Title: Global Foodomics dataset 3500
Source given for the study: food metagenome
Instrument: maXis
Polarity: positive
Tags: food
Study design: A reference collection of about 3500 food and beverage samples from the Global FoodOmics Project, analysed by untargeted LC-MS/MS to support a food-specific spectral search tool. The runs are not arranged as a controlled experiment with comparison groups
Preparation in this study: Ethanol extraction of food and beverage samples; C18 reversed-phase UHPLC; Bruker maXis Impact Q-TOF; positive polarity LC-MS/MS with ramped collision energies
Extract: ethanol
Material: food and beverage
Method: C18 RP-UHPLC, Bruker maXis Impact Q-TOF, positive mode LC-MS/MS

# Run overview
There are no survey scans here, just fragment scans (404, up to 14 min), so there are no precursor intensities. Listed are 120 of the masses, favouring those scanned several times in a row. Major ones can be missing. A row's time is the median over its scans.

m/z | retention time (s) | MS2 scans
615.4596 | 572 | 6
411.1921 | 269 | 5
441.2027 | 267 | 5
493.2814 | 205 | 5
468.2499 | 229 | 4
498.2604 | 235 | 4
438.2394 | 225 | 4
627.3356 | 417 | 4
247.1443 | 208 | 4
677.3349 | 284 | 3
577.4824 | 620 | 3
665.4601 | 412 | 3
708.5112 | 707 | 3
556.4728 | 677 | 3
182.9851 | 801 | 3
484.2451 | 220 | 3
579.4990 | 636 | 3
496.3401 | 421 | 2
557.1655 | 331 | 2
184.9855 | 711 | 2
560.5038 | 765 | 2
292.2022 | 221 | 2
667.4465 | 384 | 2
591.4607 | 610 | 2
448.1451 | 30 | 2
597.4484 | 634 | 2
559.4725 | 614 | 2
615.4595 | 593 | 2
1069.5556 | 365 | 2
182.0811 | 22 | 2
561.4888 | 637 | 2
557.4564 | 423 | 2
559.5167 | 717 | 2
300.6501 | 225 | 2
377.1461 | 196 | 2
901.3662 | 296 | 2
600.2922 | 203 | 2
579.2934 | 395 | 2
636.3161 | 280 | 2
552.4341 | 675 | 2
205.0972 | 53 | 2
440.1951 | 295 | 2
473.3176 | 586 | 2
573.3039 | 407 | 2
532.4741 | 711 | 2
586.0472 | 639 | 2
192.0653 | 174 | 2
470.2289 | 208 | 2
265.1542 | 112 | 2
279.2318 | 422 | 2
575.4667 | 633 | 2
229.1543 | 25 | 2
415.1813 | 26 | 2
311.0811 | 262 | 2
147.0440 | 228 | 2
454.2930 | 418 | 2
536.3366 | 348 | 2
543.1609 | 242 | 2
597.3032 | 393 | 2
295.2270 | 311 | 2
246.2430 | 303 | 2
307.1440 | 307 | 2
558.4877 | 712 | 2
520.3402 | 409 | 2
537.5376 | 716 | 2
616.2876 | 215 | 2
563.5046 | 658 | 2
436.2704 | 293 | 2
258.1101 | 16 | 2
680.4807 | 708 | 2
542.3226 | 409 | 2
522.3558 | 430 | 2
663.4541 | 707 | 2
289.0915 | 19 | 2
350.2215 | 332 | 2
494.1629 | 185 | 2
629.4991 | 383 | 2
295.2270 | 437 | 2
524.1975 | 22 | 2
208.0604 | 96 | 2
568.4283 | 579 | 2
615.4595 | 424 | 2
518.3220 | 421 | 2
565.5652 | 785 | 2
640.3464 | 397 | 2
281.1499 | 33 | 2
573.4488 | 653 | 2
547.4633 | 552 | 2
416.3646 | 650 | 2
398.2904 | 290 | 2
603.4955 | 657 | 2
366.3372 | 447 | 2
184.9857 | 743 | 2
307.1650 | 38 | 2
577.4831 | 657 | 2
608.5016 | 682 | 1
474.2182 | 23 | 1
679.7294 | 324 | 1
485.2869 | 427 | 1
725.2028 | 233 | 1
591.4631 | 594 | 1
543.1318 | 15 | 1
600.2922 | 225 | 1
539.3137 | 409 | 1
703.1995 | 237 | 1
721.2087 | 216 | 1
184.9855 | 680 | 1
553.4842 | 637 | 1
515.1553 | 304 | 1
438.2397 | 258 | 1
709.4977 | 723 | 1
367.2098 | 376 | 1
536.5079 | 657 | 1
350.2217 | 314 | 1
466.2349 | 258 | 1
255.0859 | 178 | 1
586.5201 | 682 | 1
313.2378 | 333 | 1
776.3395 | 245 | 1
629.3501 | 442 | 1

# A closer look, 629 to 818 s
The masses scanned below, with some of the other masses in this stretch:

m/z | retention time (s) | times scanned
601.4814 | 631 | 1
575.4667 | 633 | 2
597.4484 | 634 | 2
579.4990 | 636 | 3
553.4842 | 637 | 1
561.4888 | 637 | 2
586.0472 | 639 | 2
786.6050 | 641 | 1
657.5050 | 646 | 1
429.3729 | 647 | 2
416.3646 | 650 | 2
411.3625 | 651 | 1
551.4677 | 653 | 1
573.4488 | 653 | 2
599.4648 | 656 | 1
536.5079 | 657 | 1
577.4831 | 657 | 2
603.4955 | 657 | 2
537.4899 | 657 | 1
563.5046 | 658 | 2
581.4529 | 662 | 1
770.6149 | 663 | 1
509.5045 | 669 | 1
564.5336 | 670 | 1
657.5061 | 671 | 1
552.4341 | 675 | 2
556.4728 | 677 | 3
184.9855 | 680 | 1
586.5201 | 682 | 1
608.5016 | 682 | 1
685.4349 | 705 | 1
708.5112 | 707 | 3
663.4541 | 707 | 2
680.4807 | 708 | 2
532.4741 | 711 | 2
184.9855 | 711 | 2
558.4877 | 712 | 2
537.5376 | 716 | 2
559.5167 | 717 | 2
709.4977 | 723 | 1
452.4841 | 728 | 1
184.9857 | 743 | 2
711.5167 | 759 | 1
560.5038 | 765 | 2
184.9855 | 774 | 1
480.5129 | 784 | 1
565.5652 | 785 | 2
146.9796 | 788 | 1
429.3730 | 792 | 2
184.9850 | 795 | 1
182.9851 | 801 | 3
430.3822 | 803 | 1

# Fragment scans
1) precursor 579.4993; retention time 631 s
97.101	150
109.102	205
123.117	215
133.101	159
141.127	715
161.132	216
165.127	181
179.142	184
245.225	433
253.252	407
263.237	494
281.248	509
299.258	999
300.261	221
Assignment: Best ion formula, uncertain: C36H67O5+. Confidence 0.85. Likely class: Glycerolipids. This scan alone may not settle the call.
Annotated peaks: m/z 97.101 C7H13+; m/z 109.102 C8H13+; m/z 123.117 C9H15+; m/z 133.101 C10H13+; m/z 141.127 C9H17O+; m/z 161.132 C12H17+; m/z 165.127 C11H17O+; m/z 179.142 C12H19O+; m/z 245.225 C18H29+; m/z 253.252 C17H33O+; m/z 263.237 C18H31O+; m/z 281.248 C18H33O2+; m/z 299.258 C18H35O3+

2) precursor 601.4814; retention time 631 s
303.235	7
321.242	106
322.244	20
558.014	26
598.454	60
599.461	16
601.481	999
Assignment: Best ion formula, uncertain: C36H66NaO5+.

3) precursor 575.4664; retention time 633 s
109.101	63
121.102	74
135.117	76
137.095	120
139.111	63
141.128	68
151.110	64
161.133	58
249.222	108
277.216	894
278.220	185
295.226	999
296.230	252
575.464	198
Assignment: Best ion formula, uncertain: C36H63O5+. This scan alone may not settle the call. Confidence 0.69.
Annotated peaks: m/z 109.101 C8H13+; m/z 135.117 C10H15+; m/z 137.095 C9H13O+; m/z 139.111 C9H15O+; m/z 141.128 C9H17O+; m/z 161.133 C12H17+; m/z 249.222 C17H29O+; m/z 277.216 C18H29O2+; m/z 295.226 C18H31O3+; m/z 575.464 C36H63O5+ precursor

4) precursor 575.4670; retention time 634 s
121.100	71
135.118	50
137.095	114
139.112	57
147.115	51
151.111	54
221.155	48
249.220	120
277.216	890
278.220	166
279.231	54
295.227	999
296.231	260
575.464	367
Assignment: Best ion formula, uncertain: C36H63O5+. This scan alone may not settle the call. Confidence 0.69.
Annotated peaks: m/z 137.095 C9H13O+; m/z 139.112 C9H15O+; m/z 151.111 C10H15O+; m/z 249.220 C17H29O+; m/z 277.216 C18H29O2+; m/z 295.227 C18H31O3+; m/z 575.464 C36H63O5+ precursor

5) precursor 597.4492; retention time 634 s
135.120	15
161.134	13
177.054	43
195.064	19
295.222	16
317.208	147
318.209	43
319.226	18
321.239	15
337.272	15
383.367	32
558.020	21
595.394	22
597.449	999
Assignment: Best ion formula, uncertain: C36H62NaO5+. This ion alone may not settle the call. Confidence 0.65.
Annotated peaks: m/z 177.054 C10H9O3+; m/z 317.208 C18H30NaO3+; m/z 319.226 C20H31O3+; m/z 321.239 C18H34NaO3+; m/z 337.272 C19H38NaO3+; m/z 383.367 C28H47+; m/z 597.449 C36H62NaO5+ precursor

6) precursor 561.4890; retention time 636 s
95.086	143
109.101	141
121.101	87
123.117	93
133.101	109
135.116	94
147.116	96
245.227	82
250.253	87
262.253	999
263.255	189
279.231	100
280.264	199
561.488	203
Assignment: Small ions: 147.116 C11H15+, 135.116 C10H15+, 133.101 C10H13+, 123.117 C9H15+, 121.101 C9H13+, 109.101 C8H13+, 95.086 C7H11+. No formula scored well. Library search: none.

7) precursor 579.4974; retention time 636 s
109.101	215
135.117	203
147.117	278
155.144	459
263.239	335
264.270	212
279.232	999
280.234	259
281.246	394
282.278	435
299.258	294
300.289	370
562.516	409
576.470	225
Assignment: Best ion formula, uncertain: C36H67O5+.

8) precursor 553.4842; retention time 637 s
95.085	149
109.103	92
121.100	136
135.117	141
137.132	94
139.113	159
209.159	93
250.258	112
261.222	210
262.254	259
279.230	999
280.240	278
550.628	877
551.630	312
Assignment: Small ions: 137.132 C10H17+, 135.117 C10H15+, 95.085 C7H11+. No formula scored well. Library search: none.

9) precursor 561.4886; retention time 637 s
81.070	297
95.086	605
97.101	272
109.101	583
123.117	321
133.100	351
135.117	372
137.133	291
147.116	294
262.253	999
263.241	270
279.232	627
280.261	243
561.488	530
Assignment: Best ion formula, uncertain: C36H65O4+. Confidence 0.54.
Annotated peaks: m/z 81.070 C6H9+; m/z 95.086 C7H11+; m/z 97.101 C7H13+; m/z 109.101 C8H13+; m/z 123.117 C9H15+; m/z 133.100 C10H13+; m/z 135.117 C10H15+; m/z 137.133 C10H17+; m/z 147.116 C11H15+; m/z 279.232 C18H31O2+; m/z 561.488 C36H65O4+ precursor

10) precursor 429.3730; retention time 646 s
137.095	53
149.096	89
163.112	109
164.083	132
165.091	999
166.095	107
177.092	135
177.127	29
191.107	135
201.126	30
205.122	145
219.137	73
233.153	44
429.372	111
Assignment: Ion C29H49O2+, likely [M+H]+ of C29H48O2; structure open. Confidence 0.74.
Annotated peaks: m/z 149.096 C10H13O+; m/z 163.112 C11H15O+; m/z 164.083 C10H12O2+•; m/z 165.091 C10H13O2+; m/z 177.092 C11H13O2+; m/z 191.107 C12H15O2+; m/z 205.122 C13H17O2+; m/z 219.137 C14H19O2+; m/z 233.153 C15H21O2+; m/z 429.372 C29H49O2+ precursor

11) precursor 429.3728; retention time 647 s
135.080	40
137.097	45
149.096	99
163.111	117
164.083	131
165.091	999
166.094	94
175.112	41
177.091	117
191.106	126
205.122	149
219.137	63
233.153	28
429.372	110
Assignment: The ion is C29H49O2+. Confidence 0.96. Likely class: Prenol lipids.
Annotated peaks: m/z 137.097 C9H13O+; m/z 149.096 C10H13O+; m/z 163.111 C11H15O+; m/z 164.083 C10H12O2+•; m/z 165.091 C10H13O2+; m/z 175.112 C12H15O+; m/z 177.091 C11H13O2+; m/z 191.106 C12H15O2+; m/z 205.122 C13H17O2+; m/z 429.372 C29H49O2+ precursor

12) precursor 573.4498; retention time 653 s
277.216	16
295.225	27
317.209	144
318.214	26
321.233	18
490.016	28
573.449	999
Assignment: Best ion formula, uncertain: C34H62NaO5+. Confidence 0.77.
Annotated peaks: m/z 277.216 C18H29O2+; m/z 317.209 C18H30NaO3+; m/z 573.449 C34H62NaO5+ precursor

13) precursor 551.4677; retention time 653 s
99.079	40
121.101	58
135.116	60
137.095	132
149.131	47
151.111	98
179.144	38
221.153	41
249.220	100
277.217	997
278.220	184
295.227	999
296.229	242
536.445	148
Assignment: Best ion formula, uncertain: C34H63O5+. Confidence 0.52.
Annotated peaks: m/z 121.101 C9H13+; m/z 135.116 C10H15+; m/z 151.111 C10H15O+; m/z 221.153 C14H21O2+; m/z 277.217 C18H29O2+; m/z 295.227 C18H31O3+; m/z 536.445 C33H60O5+•

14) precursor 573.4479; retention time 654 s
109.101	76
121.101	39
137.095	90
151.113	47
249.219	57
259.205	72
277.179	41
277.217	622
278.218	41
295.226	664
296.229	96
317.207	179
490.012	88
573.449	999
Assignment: Best ion formula, uncertain: C34H62NaO5+. This scan alone may not settle the call. Confidence 0.73.
Annotated peaks: m/z 109.101 C8H13+; m/z 121.101 C9H13+; m/z 137.095 C9H13O+; m/z 249.219 C15H30NaO+; m/z 259.205 C18H27O+; m/z 277.217 C18H29O2+; m/z 295.226 C18H31O3+; m/z 317.207 C18H30NaO3+; m/z 573.449 C34H62NaO5+ precursor

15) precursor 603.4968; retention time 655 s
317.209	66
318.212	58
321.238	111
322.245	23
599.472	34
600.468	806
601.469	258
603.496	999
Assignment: Best ion formula, uncertain: C36H68NaO5+. This scan alone may not settle the call.

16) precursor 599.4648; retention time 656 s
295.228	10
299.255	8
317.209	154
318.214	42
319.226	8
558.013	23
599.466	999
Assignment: Best ion formula, uncertain: C36H64NaO5+. Confidence 0.72.
Annotated peaks: m/z 317.209 C18H30NaO3+; m/z 319.226 C20H31O3+; m/z 599.466 C36H64NaO5+ precursor

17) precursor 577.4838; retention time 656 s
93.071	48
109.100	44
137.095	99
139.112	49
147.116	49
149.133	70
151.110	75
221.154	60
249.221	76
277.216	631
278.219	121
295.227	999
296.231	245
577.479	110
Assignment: Best ion formula, uncertain: C36H65O5+. This scan alone may not settle the call. Confidence 0.74.
Annotated peaks: m/z 137.095 C9H13O+; m/z 139.112 C9H15O+; m/z 147.116 C11H15+; m/z 221.154 C14H21O2+; m/z 249.221 C17H29O+; m/z 277.216 C18H29O2+; m/z 295.227 C18H31O3+; m/z 577.479 C36H65O5+ precursor

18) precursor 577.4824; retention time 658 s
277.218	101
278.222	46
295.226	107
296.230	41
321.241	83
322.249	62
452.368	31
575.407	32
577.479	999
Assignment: Best ion formula, uncertain: C36H65O5+. Confidence 0.76.
Annotated peaks: m/z 295.226 C18H31O3+; m/z 321.241 C20H33O3+; m/z 322.249 C20H34O3+•; m/z 577.479 C36H65O5+ precursor

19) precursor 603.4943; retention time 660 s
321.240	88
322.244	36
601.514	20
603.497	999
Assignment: Best ion formula, uncertain: C36H68NaO5+. This scan alone may not settle the call. Confidence 0.76.
Annotated peaks: m/z 321.240 C18H34NaO3+; m/z 603.497 C36H68NaO5+ precursor
Possible structures for C36H68O5 [M+Na]+ (probability): [(Z,12R)-12-hydroxyoctadec-9-enoyl] 12-hydroxyoctadecanoate, CCCCCCC(O)CC=CCCCCCCCC(=O)OC(=O)CCCCCCCCCCC(O)CCCCCC, p=0.13; 12-(12-hydroxyoctadecanoyloxy)octadec-9-enoic acid, CCCCCCC(O)CCCCCCCCCCC(=O)OC(CC=CCCCCCCCC(=O)O)CCCCCC, p=0.07; other, p=0.80

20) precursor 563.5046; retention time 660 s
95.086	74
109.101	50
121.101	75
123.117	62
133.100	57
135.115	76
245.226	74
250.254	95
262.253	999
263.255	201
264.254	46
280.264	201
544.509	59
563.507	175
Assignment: Best ion formula, uncertain: C36H67O4+. This ion alone may not settle the call. Much of the strong signal is not assigned to this ion.

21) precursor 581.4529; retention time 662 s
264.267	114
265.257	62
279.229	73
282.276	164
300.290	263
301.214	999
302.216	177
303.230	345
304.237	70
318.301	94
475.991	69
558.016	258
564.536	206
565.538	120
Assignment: Best ion formula, uncertain: C36H62NaO4+. This ion alone may not settle the call.

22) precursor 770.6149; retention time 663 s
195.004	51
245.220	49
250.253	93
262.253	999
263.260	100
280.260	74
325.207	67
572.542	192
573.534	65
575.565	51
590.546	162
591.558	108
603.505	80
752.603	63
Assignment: Lipid HexCer 38:2;O3 (C44H83NO9, [M+H]+); chains and positions are not fixed. Confidence 0.96.
Annotated peaks: m/z 250.253 C17H32N+; m/z 262.253 C18H32N+; m/z 572.542 C38H70NO2+; m/z 752.603 C44H82NO8+

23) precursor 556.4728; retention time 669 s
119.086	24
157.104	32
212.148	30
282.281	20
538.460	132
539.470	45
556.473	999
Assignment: Best ion formula, uncertain: C36H62NO3+. Confidence 0.83.
Annotated peaks: m/z 119.086 C9H11+; m/z 538.460 C36H60NO2+; m/z 539.470 C36H61NO2+•; m/z 556.473 C36H62NO3+ precursor

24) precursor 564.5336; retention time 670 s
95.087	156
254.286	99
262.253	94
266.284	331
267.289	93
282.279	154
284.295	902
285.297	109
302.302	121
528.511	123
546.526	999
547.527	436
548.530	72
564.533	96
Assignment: The ion is C36H70NO3+.

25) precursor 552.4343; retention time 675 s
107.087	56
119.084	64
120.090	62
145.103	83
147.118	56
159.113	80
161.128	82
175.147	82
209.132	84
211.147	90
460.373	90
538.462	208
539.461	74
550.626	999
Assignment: Small ions: 161.128 C7H17N2O2+, 159.113 C7H15N2O2+. No formula scored well. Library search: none.

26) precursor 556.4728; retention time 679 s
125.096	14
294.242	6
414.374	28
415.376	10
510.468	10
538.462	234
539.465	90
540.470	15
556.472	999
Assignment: The ion is C36H62NO3+. Confidence 0.97.
Annotated peaks: m/z 125.096 C8H13O+; m/z 414.374 C28H48NO+; m/z 510.468 C35H60NO+; m/z 538.462 C36H60NO2+; m/z 556.472 C36H62NO3+ precursor

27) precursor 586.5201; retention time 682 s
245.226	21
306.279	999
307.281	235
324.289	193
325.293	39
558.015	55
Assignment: Ion C38H68NO3+, likely [M+H]+ of C38H67NO3; structure open. Confidence 0.94.
Annotated peaks: m/z 306.279 C20H36NO+; m/z 324.289 C20H38NO2+
Possible structures for C38H67NO3 [M+H]+ (probability): CCCCCC=CCC=CCCCCCCCC(=O)NCCOC(=O)CCCCCCCC=CCC=CCCCCC (in silico), p=0.18; CCCCCC=CCC=CCCCCCCCC(=O)N(CCO)C(=O)CCCCCCCC=CCC=CCCCCC, p=0.04; other, p=0.78

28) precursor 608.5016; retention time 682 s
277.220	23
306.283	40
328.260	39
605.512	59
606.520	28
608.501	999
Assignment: Comes out with scan 27, and the two masses fit one molecule, C38H67NO3, as [M+H]+ there and [M+Na]+ here. So this ion is probably C38H67NNaO3+.

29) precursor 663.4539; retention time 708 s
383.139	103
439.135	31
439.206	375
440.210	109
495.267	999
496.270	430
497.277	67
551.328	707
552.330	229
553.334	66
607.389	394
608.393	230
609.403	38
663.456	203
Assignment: Putatively Tris(2,4-di-tert-butylphenyl)phosphate (C42H63O4P, [M+H]+): CC(C)(C)c1ccc(OP(=O)(Oc2ccc(C(C)(C)C)cc2C(C)(C)C)Oc2ccc(C(C)(C)C)cc2C(C)(C)C)c(C(C)(C)C)c1.
Annotated peaks: m/z 495.267 C30H40O4P+; m/z 551.328 C34H48O4P+; m/z 607.389 C38H56O4P+; m/z 663.456 C42H64O4P+ precursor

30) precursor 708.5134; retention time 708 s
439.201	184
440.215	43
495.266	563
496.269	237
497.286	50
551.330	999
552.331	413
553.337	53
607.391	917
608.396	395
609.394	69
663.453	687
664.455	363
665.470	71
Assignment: Mass differences fit C2H7N to 663.453. Ranked ion formulas (unconfirmed): C51H66NO+, score 0.16. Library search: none.

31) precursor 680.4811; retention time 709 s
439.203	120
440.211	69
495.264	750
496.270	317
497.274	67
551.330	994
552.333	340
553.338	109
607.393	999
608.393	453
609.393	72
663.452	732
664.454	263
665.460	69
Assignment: Comes out with scan 29, and together they fit one molecule, C42H63O4P, as [M+H]+ there and [M+NH4]+ here. Likely Tris(2,4-di-tert-butylphenyl)phosphate, CC(C)(C)c1ccc(OP(=O)(Oc2ccc(C(C)(C)C)cc2C(C)(C)C)Oc2ccc(C(C)(C)C)cc2C(C)(C)C)c(C(C)(C)C)c1 (C42H63O4P, [M+NH4]+). Confidence 0.80.
Annotated peaks: m/z 439.203 C26H32O4P+; m/z 495.264 C30H40O4P+; m/z 551.330 C34H48O4P+; m/z 607.393 C38H56O4P+; m/z 663.452 C42H64O4P+
Possible structures for C42H63O4P [M+NH4]+ (probability): Tris(2,4-di-tert-butylphenyl)phosphate, CC(C)(C)c1ccc(OP(=O)(Oc2ccc(C(C)(C)C)cc2C(C)(C)C)Oc2ccc(C(C)(C)C)cc2C(C)(C)C)c(C(C)(C)C)c1, p=0.80; other, p=0.20

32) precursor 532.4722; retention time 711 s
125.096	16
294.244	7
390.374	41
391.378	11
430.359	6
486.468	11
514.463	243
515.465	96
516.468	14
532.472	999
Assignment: Best ion formula, uncertain: C34H62NO3+. Confidence 0.73.
Annotated peaks: m/z 125.096 C8H13O+; m/z 390.374 C26H48NO+; m/z 486.468 C33H60NO+; m/z 514.463 C34H60NO2+; m/z 532.472 C34H62NO3+ precursor

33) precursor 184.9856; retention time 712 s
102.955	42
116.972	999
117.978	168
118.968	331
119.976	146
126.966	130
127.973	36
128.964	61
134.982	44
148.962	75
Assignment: Reads as inorganic or metal-containing ion. Confidence 0.80.

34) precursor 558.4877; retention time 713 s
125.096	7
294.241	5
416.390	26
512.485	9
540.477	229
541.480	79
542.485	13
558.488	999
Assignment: The ion is C36H64NO3+. Confidence 0.98.
Annotated peaks: m/z 416.390 C28H50NO+; m/z 540.477 C36H62NO2+; m/z 558.488 C36H64NO3+ precursor

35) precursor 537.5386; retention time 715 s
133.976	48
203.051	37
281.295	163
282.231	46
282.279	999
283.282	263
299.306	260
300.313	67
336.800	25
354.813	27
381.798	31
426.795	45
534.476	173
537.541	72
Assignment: Ion C34H69N2O2+, likely [M+H]+ of C34H68N2O2; structure open. Confidence 0.96. Likely class: Fatty Acyls.
Annotated peaks: m/z 281.295 C18H37N2+; m/z 282.279 C18H36NO+; m/z 299.306 C18H39N2O+; m/z 537.541 C34H69N2O2+ precursor
Possible structures for C34H68N2O2 [M+H]+ (probability): N-[2-(hexadecanoylamino)ethyl]hexadecanamide, CCCCCCCCCCCCCCCC(=O)NCCNC(=O)CCCCCCCCCCCCCCC, p=0.55; other, p=0.45

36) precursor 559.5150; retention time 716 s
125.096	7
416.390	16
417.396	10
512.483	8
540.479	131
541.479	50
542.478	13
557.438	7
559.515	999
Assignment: The ion is C34H68N2NaO2+. This ion alone may not settle the call.

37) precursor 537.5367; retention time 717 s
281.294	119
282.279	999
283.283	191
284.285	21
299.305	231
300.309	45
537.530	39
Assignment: [M+H]+ of C34H68N2O2; a weak lead is N-[2-(hexadecanoylamino)ethyl]hexadecanamide, CCCCCCCCCCCCCCCC(=O)NCCNC(=O)CCCCCCCCCCCCCCC or something close to it. Confidence 0.68.
Annotated peaks: m/z 282.279 C18H36NO+; m/z 299.305 C18H39N2O+; m/z 537.530 C34H69N2O2+ precursor

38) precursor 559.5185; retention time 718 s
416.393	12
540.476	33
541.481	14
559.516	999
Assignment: The ion is C34H68N2NaO2+. This ion alone may not settle the call.

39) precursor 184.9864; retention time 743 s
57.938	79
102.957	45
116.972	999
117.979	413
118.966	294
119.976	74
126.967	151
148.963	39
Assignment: Reads as inorganic or metal-containing ion. Confidence 0.80.

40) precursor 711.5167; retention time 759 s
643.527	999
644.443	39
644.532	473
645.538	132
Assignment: Best ion formula, uncertain: C42H72NaO7+. This ion alone may not settle the call. Confidence 0.52.

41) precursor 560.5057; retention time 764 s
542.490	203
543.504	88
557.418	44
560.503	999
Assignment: Best ion formula, uncertain: C36H66NO3+.

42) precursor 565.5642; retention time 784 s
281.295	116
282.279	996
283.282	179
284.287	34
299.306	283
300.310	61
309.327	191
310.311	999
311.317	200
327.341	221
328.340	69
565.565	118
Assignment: [M+H]+ of C36H72N2O2; a weak lead is N-[2-(hexadecanoylamino)ethyl]octadecanamide, CCCCCCCCCCCCCCCCCC(=O)NCCNC(=O)CCCCCCCCCCCCCCC or something close to it. Confidence 0.56.
Annotated peaks: m/z 281.295 C18H37N2+; m/z 282.279 C18H36NO+; m/z 299.306 C18H39N2O+; m/z 309.327 C20H41N2+; m/z 310.311 C20H40NO+; m/z 565.565 C36H73N2O2+ precursor

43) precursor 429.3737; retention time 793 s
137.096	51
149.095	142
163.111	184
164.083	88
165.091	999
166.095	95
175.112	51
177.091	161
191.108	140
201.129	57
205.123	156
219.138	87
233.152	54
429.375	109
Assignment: Ion C29H49O2+, likely [M+H]+ of C29H48O2; structure open. Confidence 0.73.
Annotated peaks: m/z 137.096 C9H13O+; m/z 149.095 C10H13O+; m/z 163.111 C11H15O+; m/z 165.091 C10H13O2+; m/z 175.112 C12H15O+; m/z 177.091 C11H13O2+; m/z 205.123 C13H17O2+; m/z 219.138 C14H19O2+; m/z 429.375 C29H49O2+ precursor

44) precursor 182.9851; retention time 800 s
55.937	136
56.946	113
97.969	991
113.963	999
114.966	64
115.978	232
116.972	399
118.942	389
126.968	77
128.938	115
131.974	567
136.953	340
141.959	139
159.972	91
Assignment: Reads as inorganic or metal-containing ion. Confidence 0.80.

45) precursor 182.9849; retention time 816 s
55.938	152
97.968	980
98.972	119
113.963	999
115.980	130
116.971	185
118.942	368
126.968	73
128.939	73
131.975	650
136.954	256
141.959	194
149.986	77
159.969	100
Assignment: Reads as inorganic or metal-containing ion. Confidence 0.80.

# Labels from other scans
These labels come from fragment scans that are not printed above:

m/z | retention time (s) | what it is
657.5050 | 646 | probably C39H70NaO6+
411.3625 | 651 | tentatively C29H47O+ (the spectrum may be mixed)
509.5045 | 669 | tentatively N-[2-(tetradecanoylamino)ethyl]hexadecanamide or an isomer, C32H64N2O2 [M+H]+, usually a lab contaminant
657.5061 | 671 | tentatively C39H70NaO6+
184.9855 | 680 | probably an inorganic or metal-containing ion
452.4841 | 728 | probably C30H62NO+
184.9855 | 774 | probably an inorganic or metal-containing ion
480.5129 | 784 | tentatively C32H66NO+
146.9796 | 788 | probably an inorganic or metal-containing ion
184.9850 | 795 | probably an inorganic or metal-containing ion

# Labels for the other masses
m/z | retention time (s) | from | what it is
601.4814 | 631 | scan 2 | tentatively C36H66NaO5+
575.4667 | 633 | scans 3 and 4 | tentatively C36H63O5+
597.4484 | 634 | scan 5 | tentatively C36H62NaO5+
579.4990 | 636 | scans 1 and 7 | tentatively C36H67O5+
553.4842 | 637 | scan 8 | unassigned
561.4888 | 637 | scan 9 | tentatively C36H65O4+
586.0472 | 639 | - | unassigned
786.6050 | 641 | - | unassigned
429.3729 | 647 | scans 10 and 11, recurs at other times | probably C29H48O2 [M+H]+ (perhaps background, or a peak's tail)
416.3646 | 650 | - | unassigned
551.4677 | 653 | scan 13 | tentatively C34H63O5+
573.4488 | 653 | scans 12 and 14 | tentatively C34H62NaO5+
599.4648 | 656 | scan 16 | tentatively C36H64NaO5+
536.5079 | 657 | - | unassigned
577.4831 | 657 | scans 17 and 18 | tentatively C36H65O5+
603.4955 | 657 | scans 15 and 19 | tentatively C36H68NaO5+
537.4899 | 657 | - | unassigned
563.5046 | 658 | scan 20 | tentatively C36H67O4+ (the spectrum may be mixed)
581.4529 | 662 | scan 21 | tentatively C36H62NaO4+
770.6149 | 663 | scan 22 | HexCer 38:2;O3, C44H83NO9 [M+H]+
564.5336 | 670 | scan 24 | probably C36H70NO3+
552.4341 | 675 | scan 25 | unassigned
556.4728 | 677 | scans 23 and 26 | tentatively C36H62NO3+
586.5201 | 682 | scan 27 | probably C38H67NO3 [M+H]+
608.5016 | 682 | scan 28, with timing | probably [M+Na]+ of the molecule that gives 586.5201 (C38H67NO3)
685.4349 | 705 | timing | probably [M+Na]+ of the molecule that gives 663.4541 (putatively Tris(2,4-di-tert-butylphenyl)phosphate), usually a lab contaminant
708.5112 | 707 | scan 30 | unassigned
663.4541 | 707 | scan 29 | putatively Tris(2,4-di-tert-butylphenyl)phosphate, C42H63O4P [M+H]+, usually a lab contaminant
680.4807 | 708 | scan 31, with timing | probably [M+NH4]+ of the molecule that gives 663.4541 (putatively Tris(2,4-di-tert-butylphenyl)phosphate), usually a lab contaminant
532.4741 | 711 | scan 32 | tentatively C34H62NO3+
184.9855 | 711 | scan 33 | probably an inorganic or metal-containing ion
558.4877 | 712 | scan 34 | C36H64NO3+
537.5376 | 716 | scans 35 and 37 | tentatively N-[2-(hexadecanoylamino)ethyl]hexadecanamide or an isomer, C34H68N2O2 [M+H]+, usually a lab contaminant
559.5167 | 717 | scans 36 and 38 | probably C34H68N2NaO2+
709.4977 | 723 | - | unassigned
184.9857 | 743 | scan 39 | probably an inorganic or metal-containing ion
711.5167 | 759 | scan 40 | tentatively C42H72NaO7+
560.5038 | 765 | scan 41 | tentatively C36H66NO3+
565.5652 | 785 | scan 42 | tentatively N-[2-(hexadecanoylamino)ethyl]octadecanamide or an isomer, C36H72N2O2 [M+H]+, usually a lab contaminant
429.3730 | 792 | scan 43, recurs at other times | probably C29H48O2 [M+H]+ (perhaps background, or a peak's tail)
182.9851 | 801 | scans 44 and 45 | probably an inorganic or metal-containing ion
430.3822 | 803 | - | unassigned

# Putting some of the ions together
- At 682 s, 2 masses probably come from one molecule, C38H67NO3: 586.5201 [M+H]+ and 608.5016 [M+Na]+.
- At 707 s, 3 masses probably come from one molecule, putatively Tris(2,4-di-tert-butylphenyl)phosphate (C42H63O4P), usually a lab contaminant: 663.4541 [M+H]+, 685.4349 [M+Na]+ and 680.4807 [M+NH4]+.